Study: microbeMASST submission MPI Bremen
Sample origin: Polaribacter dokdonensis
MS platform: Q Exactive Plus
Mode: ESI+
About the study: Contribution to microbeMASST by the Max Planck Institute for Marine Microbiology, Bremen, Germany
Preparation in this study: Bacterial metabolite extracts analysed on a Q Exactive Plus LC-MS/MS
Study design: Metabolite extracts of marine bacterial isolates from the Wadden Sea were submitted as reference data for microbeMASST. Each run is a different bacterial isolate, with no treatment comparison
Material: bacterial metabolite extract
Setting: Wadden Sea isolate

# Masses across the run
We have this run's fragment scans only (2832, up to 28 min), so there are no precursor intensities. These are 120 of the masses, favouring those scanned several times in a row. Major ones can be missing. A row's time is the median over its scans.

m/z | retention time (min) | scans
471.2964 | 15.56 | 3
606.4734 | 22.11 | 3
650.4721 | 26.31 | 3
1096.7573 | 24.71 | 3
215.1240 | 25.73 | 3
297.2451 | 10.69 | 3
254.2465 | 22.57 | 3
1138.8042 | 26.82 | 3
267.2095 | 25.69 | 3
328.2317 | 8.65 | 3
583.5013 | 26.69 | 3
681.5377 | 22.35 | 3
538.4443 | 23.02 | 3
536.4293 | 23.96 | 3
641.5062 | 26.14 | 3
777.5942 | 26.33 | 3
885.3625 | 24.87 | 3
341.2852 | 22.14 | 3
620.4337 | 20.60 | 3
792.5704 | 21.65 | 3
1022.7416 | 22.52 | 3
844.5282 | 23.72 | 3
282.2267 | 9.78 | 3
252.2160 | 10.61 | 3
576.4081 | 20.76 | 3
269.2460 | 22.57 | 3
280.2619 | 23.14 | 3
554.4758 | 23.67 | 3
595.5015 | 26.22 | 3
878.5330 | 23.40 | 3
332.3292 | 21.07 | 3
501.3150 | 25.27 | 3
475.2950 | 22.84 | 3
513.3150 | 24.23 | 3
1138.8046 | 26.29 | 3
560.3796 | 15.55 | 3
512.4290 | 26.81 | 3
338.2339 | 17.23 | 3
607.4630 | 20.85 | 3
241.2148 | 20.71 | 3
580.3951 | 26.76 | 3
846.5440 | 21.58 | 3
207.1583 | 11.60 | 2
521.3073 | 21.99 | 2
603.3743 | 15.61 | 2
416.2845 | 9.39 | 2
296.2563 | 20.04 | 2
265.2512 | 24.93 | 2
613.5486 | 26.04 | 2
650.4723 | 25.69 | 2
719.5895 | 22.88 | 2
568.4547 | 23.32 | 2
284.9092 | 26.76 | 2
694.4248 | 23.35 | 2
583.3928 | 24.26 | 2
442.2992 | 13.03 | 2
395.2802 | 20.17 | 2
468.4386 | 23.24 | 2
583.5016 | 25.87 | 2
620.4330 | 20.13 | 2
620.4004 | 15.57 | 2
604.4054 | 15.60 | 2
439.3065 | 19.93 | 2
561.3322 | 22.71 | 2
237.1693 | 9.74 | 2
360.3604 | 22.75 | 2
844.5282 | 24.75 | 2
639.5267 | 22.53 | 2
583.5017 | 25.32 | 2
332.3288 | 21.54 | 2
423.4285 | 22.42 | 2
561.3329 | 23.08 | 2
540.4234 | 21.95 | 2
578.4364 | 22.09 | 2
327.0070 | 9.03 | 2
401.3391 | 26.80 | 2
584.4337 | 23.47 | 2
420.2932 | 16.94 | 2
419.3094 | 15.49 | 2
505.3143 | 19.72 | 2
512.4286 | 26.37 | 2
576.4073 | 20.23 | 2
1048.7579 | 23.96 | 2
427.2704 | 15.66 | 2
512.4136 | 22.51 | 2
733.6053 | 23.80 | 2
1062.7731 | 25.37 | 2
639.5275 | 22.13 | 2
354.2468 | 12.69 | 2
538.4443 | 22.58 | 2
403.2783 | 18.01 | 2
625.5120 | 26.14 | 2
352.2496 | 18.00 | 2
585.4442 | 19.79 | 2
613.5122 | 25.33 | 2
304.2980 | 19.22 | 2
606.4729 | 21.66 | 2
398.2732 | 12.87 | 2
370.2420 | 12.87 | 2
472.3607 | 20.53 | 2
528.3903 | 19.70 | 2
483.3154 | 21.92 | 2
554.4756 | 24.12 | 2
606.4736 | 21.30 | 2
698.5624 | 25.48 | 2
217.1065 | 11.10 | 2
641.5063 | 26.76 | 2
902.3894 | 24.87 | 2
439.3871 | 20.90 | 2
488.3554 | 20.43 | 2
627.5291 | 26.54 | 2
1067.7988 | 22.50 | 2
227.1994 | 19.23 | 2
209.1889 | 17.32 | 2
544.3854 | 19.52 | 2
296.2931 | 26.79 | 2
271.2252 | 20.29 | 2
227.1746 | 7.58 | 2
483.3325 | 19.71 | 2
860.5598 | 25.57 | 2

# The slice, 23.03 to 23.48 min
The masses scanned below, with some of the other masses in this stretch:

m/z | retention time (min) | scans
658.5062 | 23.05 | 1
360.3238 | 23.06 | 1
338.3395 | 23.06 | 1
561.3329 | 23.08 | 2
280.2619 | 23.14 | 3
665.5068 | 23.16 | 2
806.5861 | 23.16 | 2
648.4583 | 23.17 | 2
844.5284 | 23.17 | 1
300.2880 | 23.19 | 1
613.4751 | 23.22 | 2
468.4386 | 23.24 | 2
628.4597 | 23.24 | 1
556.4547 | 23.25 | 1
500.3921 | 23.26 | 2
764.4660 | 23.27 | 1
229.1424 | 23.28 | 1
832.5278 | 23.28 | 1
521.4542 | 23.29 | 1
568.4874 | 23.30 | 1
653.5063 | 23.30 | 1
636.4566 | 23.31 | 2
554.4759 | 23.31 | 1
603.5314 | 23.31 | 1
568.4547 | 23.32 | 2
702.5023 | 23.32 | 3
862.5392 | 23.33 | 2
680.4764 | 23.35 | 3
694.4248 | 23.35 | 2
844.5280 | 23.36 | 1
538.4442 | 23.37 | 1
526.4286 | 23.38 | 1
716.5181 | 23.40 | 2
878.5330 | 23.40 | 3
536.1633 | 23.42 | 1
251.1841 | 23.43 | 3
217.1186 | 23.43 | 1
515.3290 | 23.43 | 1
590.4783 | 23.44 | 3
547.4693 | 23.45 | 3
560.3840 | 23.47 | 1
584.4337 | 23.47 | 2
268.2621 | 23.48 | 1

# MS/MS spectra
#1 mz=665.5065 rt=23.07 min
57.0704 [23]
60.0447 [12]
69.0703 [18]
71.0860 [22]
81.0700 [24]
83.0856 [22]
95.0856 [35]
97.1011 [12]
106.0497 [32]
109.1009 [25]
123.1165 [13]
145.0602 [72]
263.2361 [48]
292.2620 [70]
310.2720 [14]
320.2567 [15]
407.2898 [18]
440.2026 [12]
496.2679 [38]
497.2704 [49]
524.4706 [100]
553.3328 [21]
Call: By mass alone: 145.0602 C5H9N2O3+, 123.1165 C9H15+, 109.1009 C8H13+, 106.0497 C3H8NO3+, 97.1011 C7H13+, 95.0856 C7H11+, 83.0856 C6H11+, 81.0700 C6H9+, 71.0860 C5H11+, 69.0703 C5H9+, 60.0447 C2H6NO+, 57.0704 C4H9+.

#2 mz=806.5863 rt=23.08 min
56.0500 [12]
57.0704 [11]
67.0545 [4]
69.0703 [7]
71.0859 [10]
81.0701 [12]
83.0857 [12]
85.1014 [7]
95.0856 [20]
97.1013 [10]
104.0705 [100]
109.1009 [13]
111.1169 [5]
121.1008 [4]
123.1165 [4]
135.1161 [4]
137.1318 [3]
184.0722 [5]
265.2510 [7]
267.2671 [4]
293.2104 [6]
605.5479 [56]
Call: A weak lead: PS 37:0, C43H84NO10P, [M+H]+.
Annotated peaks:
  56.0500 = C3H6N+
  57.0704 = C4H9+
  67.0545 = C5H7+
  69.0703 = C5H9+
  71.0859 = C5H11+
  81.0701 = C6H9+
  83.0857 = C6H11+
  85.1014 = C6H13+
  95.0856 = C7H11+
  97.1013 = C7H13+
  104.0705 = C4H10NO2+
  109.1009 = C8H13+
  111.1169 = C8H15+
  123.1165 = C9H15+
  184.0722 = C5H15NO4P+
  293.2104 = C18H29O3+
  605.5479 = C39H73O4+

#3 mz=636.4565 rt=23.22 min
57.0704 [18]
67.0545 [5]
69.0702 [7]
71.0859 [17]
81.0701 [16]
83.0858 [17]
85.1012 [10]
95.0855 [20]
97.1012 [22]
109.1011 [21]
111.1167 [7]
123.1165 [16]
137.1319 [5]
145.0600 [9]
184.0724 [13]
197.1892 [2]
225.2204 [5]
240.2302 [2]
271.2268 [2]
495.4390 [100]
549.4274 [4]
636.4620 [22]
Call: The ion is C33H67NO8P+. Class: Glycerophospholipids.
Annotated peaks:
  57.0704 = C4H9+
  67.0545 = C5H7+
  69.0702 = C5H9+
  71.0859 = C5H11+
  81.0701 = C6H9+
  83.0858 = C6H11+
  85.1012 = C6H13+
  95.0855 = C7H11+
  97.1012 = C7H13+
  109.1011 = C8H13+
  111.1167 = C8H15+
  123.1165 = C9H15+
  137.1319 = C10H17+
  184.0724 = C5H15NO4P+
  225.2204 = C15H29O+
  495.4390 = C31H59O4+ (C2H8NO4P lost)
  636.4620 = precursor

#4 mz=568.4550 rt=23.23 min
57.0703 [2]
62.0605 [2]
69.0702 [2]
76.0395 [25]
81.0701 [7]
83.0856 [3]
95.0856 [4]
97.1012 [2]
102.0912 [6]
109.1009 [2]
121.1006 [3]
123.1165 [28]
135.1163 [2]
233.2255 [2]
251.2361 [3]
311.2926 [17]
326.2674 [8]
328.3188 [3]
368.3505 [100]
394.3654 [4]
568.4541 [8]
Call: Likely formula C33H61NO6 ([M+H]+, ion C33H62NO6+). Class: Fatty Acyls.
Annotated peaks:
  76.0395 = C2H6NO2+
  81.0701 = C6H9+
  102.0912 = C5H12NO+
  123.1165 = C9H15+
  326.2674 = C19H36NO3+
  368.3505 = C23H46NO2+
  568.4541 = precursor
Candidates for C33H61NO6 [M+H]+, with the chance of each:
  0.22 CCCCCCCCCCCCCCCCCC(=O)OCCN1C(C)(C)CC(OC(=O)CCC(=O)O)CC1(C)C (in silico)
  0.78 none of these

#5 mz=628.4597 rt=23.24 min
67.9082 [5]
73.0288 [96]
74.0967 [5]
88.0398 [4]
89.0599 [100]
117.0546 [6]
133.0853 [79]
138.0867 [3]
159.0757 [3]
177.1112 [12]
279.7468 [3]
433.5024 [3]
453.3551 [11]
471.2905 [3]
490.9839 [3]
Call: Tentative composition C31H66NO11+.
Annotated peaks:
  73.0288 = C3H5O2+
  89.0599 = C4H9O2+
  117.0546 = C5H9O3+
  133.0853 = C6H13O3+
  177.1112 = C8H17O4+

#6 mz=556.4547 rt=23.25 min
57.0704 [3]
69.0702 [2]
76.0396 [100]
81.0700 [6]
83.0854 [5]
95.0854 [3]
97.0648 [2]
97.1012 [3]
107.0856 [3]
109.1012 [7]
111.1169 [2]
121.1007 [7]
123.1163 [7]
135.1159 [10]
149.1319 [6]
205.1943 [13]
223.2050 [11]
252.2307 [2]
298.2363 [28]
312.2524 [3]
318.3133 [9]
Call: Likely formula C32H61NO6 ([M+H]+, ion C32H62NO6+). Class: Carboxylic acids and derivatives.
Annotated peaks:
  76.0396 = C2H6NO2+
  81.0700 = C6H9+
  83.0854 = C6H11+
  109.1012 = C8H13+
  121.1007 = C9H13+
  123.1163 = C9H15+
  135.1159 = C10H15+
  149.1319 = C11H17+
  205.1943 = C15H25+
  223.2050 = C15H27O+
  298.2363 = C17H32NO3+
Candidates for C32H61NO6 [M+H]+, with the chance of each:
  0.14 CC(C)CCCCCCCCCC(O)CC(=O)OC(CCCCCCCCCC(C)C)CC(=O)NCC(=O)O (in silico)
  0.86 none of these

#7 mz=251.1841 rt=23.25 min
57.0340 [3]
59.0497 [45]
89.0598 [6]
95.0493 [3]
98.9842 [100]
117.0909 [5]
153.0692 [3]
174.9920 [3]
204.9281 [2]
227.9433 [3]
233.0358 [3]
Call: The ion is C12H27O5+. Some main peaks are unassigned, so the spectrum may be mixed.

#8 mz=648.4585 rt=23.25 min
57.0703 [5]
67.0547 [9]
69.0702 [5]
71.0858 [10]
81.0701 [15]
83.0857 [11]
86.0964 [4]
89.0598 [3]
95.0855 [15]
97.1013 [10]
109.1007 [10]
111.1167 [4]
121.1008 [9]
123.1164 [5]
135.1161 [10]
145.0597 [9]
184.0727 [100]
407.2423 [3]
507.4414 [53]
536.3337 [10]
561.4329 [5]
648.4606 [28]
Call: The ion is C34H67NO8P+. Class: Glycerophospholipids.
Annotated peaks:
  57.0703 = C4H9+
  67.0547 = C5H7+
  69.0702 = C5H9+
  71.0858 = C5H11+
  81.0701 = C6H9+
  83.0857 = C6H11+
  95.0855 = C7H11+
  97.1013 = C7H13+
  109.1007 = C8H13+
  121.1008 = C9H13+
  123.1164 = C9H15+
  135.1161 = C10H15+
  184.0727 = C5H15NO4P+
  507.4414 = C32H59O4+ (C2H8NO4P lost)
  536.3337 = C26H51NO8P+ (C8H16 lost)
  648.4606 = precursor

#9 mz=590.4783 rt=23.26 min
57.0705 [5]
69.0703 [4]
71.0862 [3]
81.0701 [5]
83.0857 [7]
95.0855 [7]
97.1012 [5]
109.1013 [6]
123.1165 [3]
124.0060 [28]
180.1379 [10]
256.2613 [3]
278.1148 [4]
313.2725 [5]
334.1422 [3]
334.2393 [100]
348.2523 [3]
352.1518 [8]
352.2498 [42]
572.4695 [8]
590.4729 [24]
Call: The ion is C33H68NO5S+.

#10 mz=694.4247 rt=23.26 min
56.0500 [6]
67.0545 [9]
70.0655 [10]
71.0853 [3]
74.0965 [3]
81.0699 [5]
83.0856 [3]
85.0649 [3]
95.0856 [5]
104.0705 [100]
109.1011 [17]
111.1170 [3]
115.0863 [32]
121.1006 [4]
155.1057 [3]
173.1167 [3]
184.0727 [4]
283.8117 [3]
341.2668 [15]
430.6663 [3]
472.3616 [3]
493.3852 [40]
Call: By mass alone: 115.0863 C5H11N2O+, 109.1011 C8H13+, 104.0705 C4H10NO2+, 70.0655 C4H8N+, 67.0545 C5H7+, 56.0500 C3H6N+.

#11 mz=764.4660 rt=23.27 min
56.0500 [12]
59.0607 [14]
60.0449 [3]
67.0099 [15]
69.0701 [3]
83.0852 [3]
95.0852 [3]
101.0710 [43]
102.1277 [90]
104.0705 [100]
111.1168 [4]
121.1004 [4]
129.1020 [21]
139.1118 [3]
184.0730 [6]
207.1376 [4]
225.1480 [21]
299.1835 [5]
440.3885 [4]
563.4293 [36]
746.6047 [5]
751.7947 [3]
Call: By mass alone: 129.1020 C6H13N2O+, 104.0705 C4H10NO2+, 102.1277 C6H16N+, 101.0710 C4H9N2O+, 59.0607 C2H7N2+, 56.0500 C3H6N+.

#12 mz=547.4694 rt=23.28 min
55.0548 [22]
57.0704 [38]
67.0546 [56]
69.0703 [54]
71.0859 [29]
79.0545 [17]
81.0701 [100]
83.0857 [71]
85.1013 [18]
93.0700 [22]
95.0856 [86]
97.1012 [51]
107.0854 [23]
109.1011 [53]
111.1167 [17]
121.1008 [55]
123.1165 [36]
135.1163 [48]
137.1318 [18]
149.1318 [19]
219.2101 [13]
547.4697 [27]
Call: Likely formula C35H64O5 ([M+H-H2O]+, ion C35H63O4+). Class: Glycerolipids.
Annotated peaks:
  55.0548 = C4H7+
  57.0704 = C4H9+
  67.0546 = C5H7+
  69.0703 = C5H9+
  71.0859 = C5H11+
  79.0545 = C6H7+
  81.0701 = C6H9+
  83.0857 = C6H11+
  85.1013 = C6H13+
  93.0700 = C7H9+
  95.0856 = C7H11+
  97.1012 = C7H13+
  107.0854 = C8H11+
  109.1011 = C8H13+
  111.1167 = C8H15+
  121.1008 = C9H13+
  123.1165 = C9H15+
  135.1163 = C10H15+
  137.1318 = C10H17+
  149.1318 = C11H17+
  219.2101 = C16H27+
  547.4697 = precursor

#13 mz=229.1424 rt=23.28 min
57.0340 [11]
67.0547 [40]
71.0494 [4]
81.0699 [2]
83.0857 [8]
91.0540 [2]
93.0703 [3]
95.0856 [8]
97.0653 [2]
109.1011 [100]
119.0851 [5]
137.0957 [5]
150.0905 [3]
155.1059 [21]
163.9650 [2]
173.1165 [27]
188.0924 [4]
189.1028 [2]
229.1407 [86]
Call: Formula candidates: C12H21O4+, score 0.84. If right, neutral C12H20O4, [M+H]+. If C12H21O4+: assigned ions: 173.1165 C9H17O3+, 155.1059 C9H15O2+, 137.0957 C9H13O+, 119.0851 C9H11+, 109.1011 C8H13+, 95.0856 C7H11+, 83.0857 C6H11+, 71.0494 C4H7O+, 67.0547 C5H7+, 57.0340 C3H5O+.

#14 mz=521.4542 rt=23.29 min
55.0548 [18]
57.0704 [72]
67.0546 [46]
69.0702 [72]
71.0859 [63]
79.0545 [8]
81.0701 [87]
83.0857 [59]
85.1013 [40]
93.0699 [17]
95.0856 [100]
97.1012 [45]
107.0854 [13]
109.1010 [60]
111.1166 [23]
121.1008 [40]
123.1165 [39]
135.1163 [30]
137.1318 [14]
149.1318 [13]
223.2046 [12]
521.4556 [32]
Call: The ion is C33H61O4+. Class: Glycerolipids.
Annotated peaks:
  55.0548 = C4H7+
  57.0704 = C4H9+
  67.0546 = C5H7+
  69.0702 = C5H9+
  71.0859 = C5H11+
  79.0545 = C6H7+
  81.0701 = C6H9+
  83.0857 = C6H11+
  85.1013 = C6H13+
  93.0699 = C7H9+
  95.0856 = C7H11+
  97.1012 = C7H13+
  107.0854 = C8H11+
  109.1010 = C8H13+
  111.1166 = C8H15+
  121.1008 = C9H13+
  123.1165 = C9H15+
  135.1163 = C10H15+
  137.1318 = C10H17+
  149.1318 = C11H17+
  223.2046 = C15H27O+
  521.4556 = precursor

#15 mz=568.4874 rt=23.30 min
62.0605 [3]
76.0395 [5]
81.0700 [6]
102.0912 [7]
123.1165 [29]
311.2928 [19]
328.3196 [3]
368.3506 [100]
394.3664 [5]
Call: Likely formula C34H65NO5 ([M+H]+, ion C34H66NO5+). Class: Carboxylic acids and derivatives.
Annotated peaks:
  76.0395 = C2H6NO2+
  81.0700 = C6H9+
  102.0912 = C5H12NO+
  123.1165 = C9H15+
  368.3506 = C23H46NO2+
  394.3664 = C25H48NO2+ (C9H18O3 lost)
Candidates for C34H65NO5 [M+H]+, with the chance of each:
  0.11 CC(C)CCCCCCCCCCCC(=O)OC(CCCCCCCCCCCC(C)C)CC(=O)NCC(=O)O
  0.89 none of these

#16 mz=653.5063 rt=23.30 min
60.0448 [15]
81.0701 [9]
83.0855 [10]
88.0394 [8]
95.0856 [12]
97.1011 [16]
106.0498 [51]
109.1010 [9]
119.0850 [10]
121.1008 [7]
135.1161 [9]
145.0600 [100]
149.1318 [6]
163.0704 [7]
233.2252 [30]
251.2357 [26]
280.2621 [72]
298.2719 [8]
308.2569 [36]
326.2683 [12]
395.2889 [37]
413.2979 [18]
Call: Tentatively CCCCCC=CCCCCCCCC(=O)OC(CCCCCCCC)CCCCCCCC(=O)NCC(=O)NC(CO)C(=O)O or a related isomer (C37H68N2O7, [M+H]+). Class: Carboxylic acids and derivatives.
Annotated peaks:
  60.0448 = C2H6NO+
  81.0701 = C6H9+
  83.0855 = C6H11+
  88.0394 = C3H6NO2+
  95.0856 = C7H11+
  97.1011 = C7H13+
  106.0498 = C3H8NO3+
  109.1010 = C8H13+
  119.0850 = C9H11+
  121.1008 = C9H13+
  135.1161 = C10H15+
  145.0600 = C5H9N2O3+
  149.1318 = C11H17+
  163.0704 = C5H11N2O4+
  233.2252 = C17H29+
  251.2357 = C17H31O+
  280.2621 = C18H34NO+
  308.2569 = C19H34NO2+
  326.2683 = C19H36NO3+
  395.2889 = C22H39N2O4+

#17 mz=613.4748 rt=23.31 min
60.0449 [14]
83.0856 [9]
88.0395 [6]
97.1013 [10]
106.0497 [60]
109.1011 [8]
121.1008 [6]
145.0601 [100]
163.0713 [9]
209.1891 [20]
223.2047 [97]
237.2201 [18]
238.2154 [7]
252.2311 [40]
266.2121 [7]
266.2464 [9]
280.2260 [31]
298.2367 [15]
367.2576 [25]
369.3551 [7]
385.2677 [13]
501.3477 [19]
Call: Likely formula C34H64N2O7 ([M+H]+, ion C34H65N2O7+). Class: Carboxylic acids and derivatives.
Annotated peaks:
  60.0449 = C2H6NO+
  83.0856 = C6H11+
  88.0395 = C3H6NO2+
  97.1013 = C7H13+
  106.0497 = C3H8NO3+
  109.1011 = C8H13+
  121.1008 = C9H13+
  145.0601 = C5H9N2O3+
  163.0713 = C5H11N2O4+
  209.1891 = C14H25O+
  223.2047 = C15H27O+
  237.2201 = C16H29O+
  238.2154 = C15H28NO+
  252.2311 = C16H30NO+
  266.2121 = C16H28NO2+
  280.2260 = C17H30NO2+
  298.2367 = C17H32NO3+
  367.2576 = C20H35N2O4+
Candidates for C34H64N2O7 [M+H]+, with the chance of each:
  0.07 CCCCCCCCCCCCCC(=O)OC(CCCCCCC)CCCCCCC(=O)NCC(=O)NC(CO)C(=O)O
  0.03 CCCCCCCCCCCCC(=O)OC(CCCCCCCC)CCCCCCC(=O)NCC(=O)NC(CO)C(=O)O
  0.03 CC(C)CCCCCCCCCCC(=O)OC(CCCCCCCCCC(C)C)CC(=O)NCC(=O)NC(CO)C(=O)O (in silico)
  0.87 none of these

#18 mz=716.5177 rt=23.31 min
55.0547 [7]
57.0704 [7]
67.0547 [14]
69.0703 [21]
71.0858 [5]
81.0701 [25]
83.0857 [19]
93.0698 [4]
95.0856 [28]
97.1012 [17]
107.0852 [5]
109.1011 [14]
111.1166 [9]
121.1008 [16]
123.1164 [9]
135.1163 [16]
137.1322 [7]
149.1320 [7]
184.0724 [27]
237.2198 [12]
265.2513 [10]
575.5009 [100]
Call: The ion is C39H75NO8P+. Class: Glycerophospholipids.
Annotated peaks:
  55.0547 = C4H7+
  57.0704 = C4H9+
  67.0547 = C5H7+
  69.0703 = C5H9+
  71.0858 = C5H11+
  81.0701 = C6H9+
  83.0857 = C6H11+
  93.0698 = C7H9+
  95.0856 = C7H11+
  97.1012 = C7H13+
  107.0852 = C8H11+
  109.1011 = C8H13+
  111.1166 = C8H15+
  121.1008 = C9H13+
  123.1164 = C9H15+
  135.1163 = C10H15+
  137.1322 = C10H17+
  149.1320 = C11H17+
  184.0724 = C5H15NO4P+
  265.2513 = C18H33O+
  575.5009 = C37H67O4+ (C2H8NO4P lost)

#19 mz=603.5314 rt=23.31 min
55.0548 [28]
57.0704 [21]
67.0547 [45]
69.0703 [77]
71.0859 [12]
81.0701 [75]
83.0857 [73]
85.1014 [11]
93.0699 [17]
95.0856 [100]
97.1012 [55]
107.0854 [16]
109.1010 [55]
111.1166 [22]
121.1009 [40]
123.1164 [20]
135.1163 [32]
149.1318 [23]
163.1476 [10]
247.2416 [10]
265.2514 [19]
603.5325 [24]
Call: The ion is C39H71O4+. Class: Glycerolipids.
Annotated peaks:
  55.0548 = C4H7+
  57.0704 = C4H9+
  67.0547 = C5H7+
  69.0703 = C5H9+
  71.0859 = C5H11+
  81.0701 = C6H9+
  83.0857 = C6H11+
  85.1014 = C6H13+
  93.0699 = C7H9+
  95.0856 = C7H11+
  97.1012 = C7H13+
  107.0854 = C8H11+
  109.1010 = C8H13+
  111.1166 = C8H15+
  121.1009 = C9H13+
  123.1164 = C9H15+
  135.1163 = C10H15+
  149.1318 = C11H17+
  163.1476 = C12H19+
  247.2416 = C18H31+
  265.2514 = C18H33O+
  603.5325 = precursor

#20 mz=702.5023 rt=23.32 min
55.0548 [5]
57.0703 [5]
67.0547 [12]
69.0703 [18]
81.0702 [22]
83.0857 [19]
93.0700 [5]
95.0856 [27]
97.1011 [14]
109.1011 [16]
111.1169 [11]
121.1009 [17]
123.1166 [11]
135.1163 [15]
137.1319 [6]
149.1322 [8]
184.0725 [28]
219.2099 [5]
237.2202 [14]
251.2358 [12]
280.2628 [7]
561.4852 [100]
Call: The ion is C38H73NO8P+. Class: Glycerophospholipids.
Annotated peaks:
  55.0548 = C4H7+
  57.0703 = C4H9+
  67.0547 = C5H7+
  69.0703 = C5H9+
  81.0702 = C6H9+
  83.0857 = C6H11+
  93.0700 = C7H9+
  95.0856 = C7H11+
  97.1011 = C7H13+
  109.1011 = C8H13+
  111.1169 = C8H15+
  121.1009 = C9H13+
  123.1166 = C9H15+
  135.1163 = C10H15+
  137.1319 = C10H17+
  149.1322 = C11H17+
  184.0725 = C5H15NO4P+
  219.2099 = C16H27+
  237.2202 = C16H29O+
  251.2358 = C17H31O+
  280.2628 = C18H34NO+
  561.4852 = C36H65O4+ (C2H8NO4P lost)

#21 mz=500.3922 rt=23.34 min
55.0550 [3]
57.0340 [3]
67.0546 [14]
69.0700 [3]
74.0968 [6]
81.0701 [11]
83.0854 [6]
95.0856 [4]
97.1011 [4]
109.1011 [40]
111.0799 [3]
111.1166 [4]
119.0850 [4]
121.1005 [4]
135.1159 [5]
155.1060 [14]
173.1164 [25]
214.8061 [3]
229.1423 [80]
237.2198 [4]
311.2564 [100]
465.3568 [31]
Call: The ion is C28H54NO6+. Class: Glycerolipids.
Annotated peaks:
  67.0546 = C5H7+
  81.0701 = C6H9+
  83.0854 = C6H11+
  97.1011 = C7H13+
  109.1011 = C8H13+
  119.0850 = C9H11+
  135.1159 = C10H15+
  155.1060 = C9H15O2+
  173.1164 = C9H17O3+
  229.1423 = C12H21O4+
  465.3568 = C28H49O5+ (H2O + NH3 lost)

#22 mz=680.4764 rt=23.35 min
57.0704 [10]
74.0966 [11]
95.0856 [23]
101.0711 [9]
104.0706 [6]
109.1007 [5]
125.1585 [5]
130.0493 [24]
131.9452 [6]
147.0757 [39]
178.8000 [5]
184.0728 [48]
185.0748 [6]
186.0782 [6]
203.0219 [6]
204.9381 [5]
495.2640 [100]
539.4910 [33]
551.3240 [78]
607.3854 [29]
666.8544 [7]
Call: Tentative composition C42H67NO4P+. Another ion of the same compound would help confirm this.

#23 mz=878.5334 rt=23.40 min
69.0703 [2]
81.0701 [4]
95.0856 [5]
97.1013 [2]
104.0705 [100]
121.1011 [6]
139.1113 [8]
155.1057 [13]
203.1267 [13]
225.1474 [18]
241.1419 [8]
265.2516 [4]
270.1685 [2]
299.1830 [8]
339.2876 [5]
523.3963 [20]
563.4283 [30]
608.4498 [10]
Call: By mass alone: 139.1113 C9H15O+, 121.1011 C9H13+, 104.0705 C4H10NO2+, 95.0856 C7H11+.

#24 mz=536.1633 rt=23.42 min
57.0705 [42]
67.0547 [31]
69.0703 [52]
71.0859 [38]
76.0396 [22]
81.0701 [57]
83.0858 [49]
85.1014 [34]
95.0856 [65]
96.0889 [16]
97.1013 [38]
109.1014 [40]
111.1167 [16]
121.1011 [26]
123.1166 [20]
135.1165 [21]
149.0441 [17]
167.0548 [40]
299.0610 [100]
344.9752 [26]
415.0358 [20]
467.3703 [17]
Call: By mass alone: 135.1165 C10H15+, 123.1166 C9H15+, 121.1011 C9H13+, 111.1167 C8H15+, 109.1014 C8H13+, 97.1013 C7H13+, 95.0856 C7H11+, 85.1014 C6H13+, 83.0858 C6H11+, 81.0701 C6H9+, 76.0396 C2H6NO2+, 71.0859 C5H11+, 69.0703 C5H9+, 67.0547 C5H7+.

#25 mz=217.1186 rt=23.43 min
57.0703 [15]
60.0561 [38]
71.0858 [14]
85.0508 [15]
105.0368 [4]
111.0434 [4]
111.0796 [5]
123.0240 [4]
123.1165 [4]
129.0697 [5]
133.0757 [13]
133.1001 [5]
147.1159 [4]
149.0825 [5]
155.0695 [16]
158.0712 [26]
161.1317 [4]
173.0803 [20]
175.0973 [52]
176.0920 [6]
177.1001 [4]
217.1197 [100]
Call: Tentative composition C12H18NaO2+. Another ion of the same compound would help confirm this.

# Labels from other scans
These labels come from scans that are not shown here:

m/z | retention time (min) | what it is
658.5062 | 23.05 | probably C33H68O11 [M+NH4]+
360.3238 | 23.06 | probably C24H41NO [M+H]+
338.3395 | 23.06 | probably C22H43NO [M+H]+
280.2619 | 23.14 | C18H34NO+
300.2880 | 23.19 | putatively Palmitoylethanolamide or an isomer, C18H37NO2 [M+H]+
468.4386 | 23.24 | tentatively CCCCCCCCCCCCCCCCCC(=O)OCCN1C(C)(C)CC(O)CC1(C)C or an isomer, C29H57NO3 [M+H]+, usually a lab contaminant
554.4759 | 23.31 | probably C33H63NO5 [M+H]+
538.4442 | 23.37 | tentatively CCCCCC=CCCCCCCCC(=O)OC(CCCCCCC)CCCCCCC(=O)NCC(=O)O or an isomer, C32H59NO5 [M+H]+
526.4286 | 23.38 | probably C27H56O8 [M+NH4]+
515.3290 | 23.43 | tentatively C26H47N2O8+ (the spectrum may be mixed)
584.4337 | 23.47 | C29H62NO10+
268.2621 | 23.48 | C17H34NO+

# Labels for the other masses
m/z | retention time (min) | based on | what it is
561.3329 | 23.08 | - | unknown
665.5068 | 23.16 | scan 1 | unknown
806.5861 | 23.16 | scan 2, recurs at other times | tentatively PS 37:0, C43H84NO10P [M+H]+ (perhaps background, or a peak's tail)
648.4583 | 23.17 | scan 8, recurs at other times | C34H67NO8P+ (perhaps background, or a peak's tail)
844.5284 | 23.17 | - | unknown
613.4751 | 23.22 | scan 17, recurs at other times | probably C34H64N2O7 [M+H]+ (perhaps background, or a peak's tail)
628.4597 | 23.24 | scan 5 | tentatively C31H66NO11+
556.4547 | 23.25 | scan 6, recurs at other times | probably C32H61NO6 [M+H]+ (perhaps background, or a peak's tail)
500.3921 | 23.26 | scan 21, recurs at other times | C28H54NO6+ (perhaps background, or a peak's tail)
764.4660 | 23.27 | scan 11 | unknown
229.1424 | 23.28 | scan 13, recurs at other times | unknown (perhaps background, or a peak's tail)
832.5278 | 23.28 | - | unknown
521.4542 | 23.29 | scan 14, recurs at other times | C33H61O4+ (perhaps background, or a peak's tail)
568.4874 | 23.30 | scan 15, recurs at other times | probably C34H65NO5 [M+H]+ (perhaps background, or a peak's tail)
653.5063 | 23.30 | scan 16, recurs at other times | tentatively CCCCCC=CCCCCCCCC(=O)OC(CCCCCCCC)CCCCCCCC(=O)NCC(=O)NC(CO)C(=O)O or an isomer, C37H68N2O7 [M+H]+ (perhaps background, or a peak's tail)
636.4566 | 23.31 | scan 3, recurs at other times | C33H67NO8P+ (perhaps background, or a peak's tail)
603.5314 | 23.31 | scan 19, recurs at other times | C39H71O4+ (perhaps background, or a peak's tail)
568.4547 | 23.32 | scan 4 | probably C33H61NO6 [M+H]+
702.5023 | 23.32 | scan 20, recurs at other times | C38H73NO8P+ (perhaps background, or a peak's tail)
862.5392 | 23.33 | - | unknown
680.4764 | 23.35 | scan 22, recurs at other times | tentatively C42H67NO4P+ (perhaps background, or a peak's tail)
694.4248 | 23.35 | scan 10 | unknown
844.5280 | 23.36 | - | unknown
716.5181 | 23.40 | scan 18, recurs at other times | C39H75NO8P+ (perhaps background, or a peak's tail)
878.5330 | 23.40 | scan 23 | unknown
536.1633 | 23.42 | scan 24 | unknown
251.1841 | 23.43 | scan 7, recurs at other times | probably C12H27O5+ (the spectrum may be mixed) (perhaps background, or a peak's tail)
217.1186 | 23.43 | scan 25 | tentatively C12H18NaO2+
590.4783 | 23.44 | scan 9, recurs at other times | probably C33H68NO5S+ (perhaps background, or a peak's tail)
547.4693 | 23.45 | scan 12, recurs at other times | probably C35H64O5 [M+H-H2O]+ (perhaps background, or a peak's tail)
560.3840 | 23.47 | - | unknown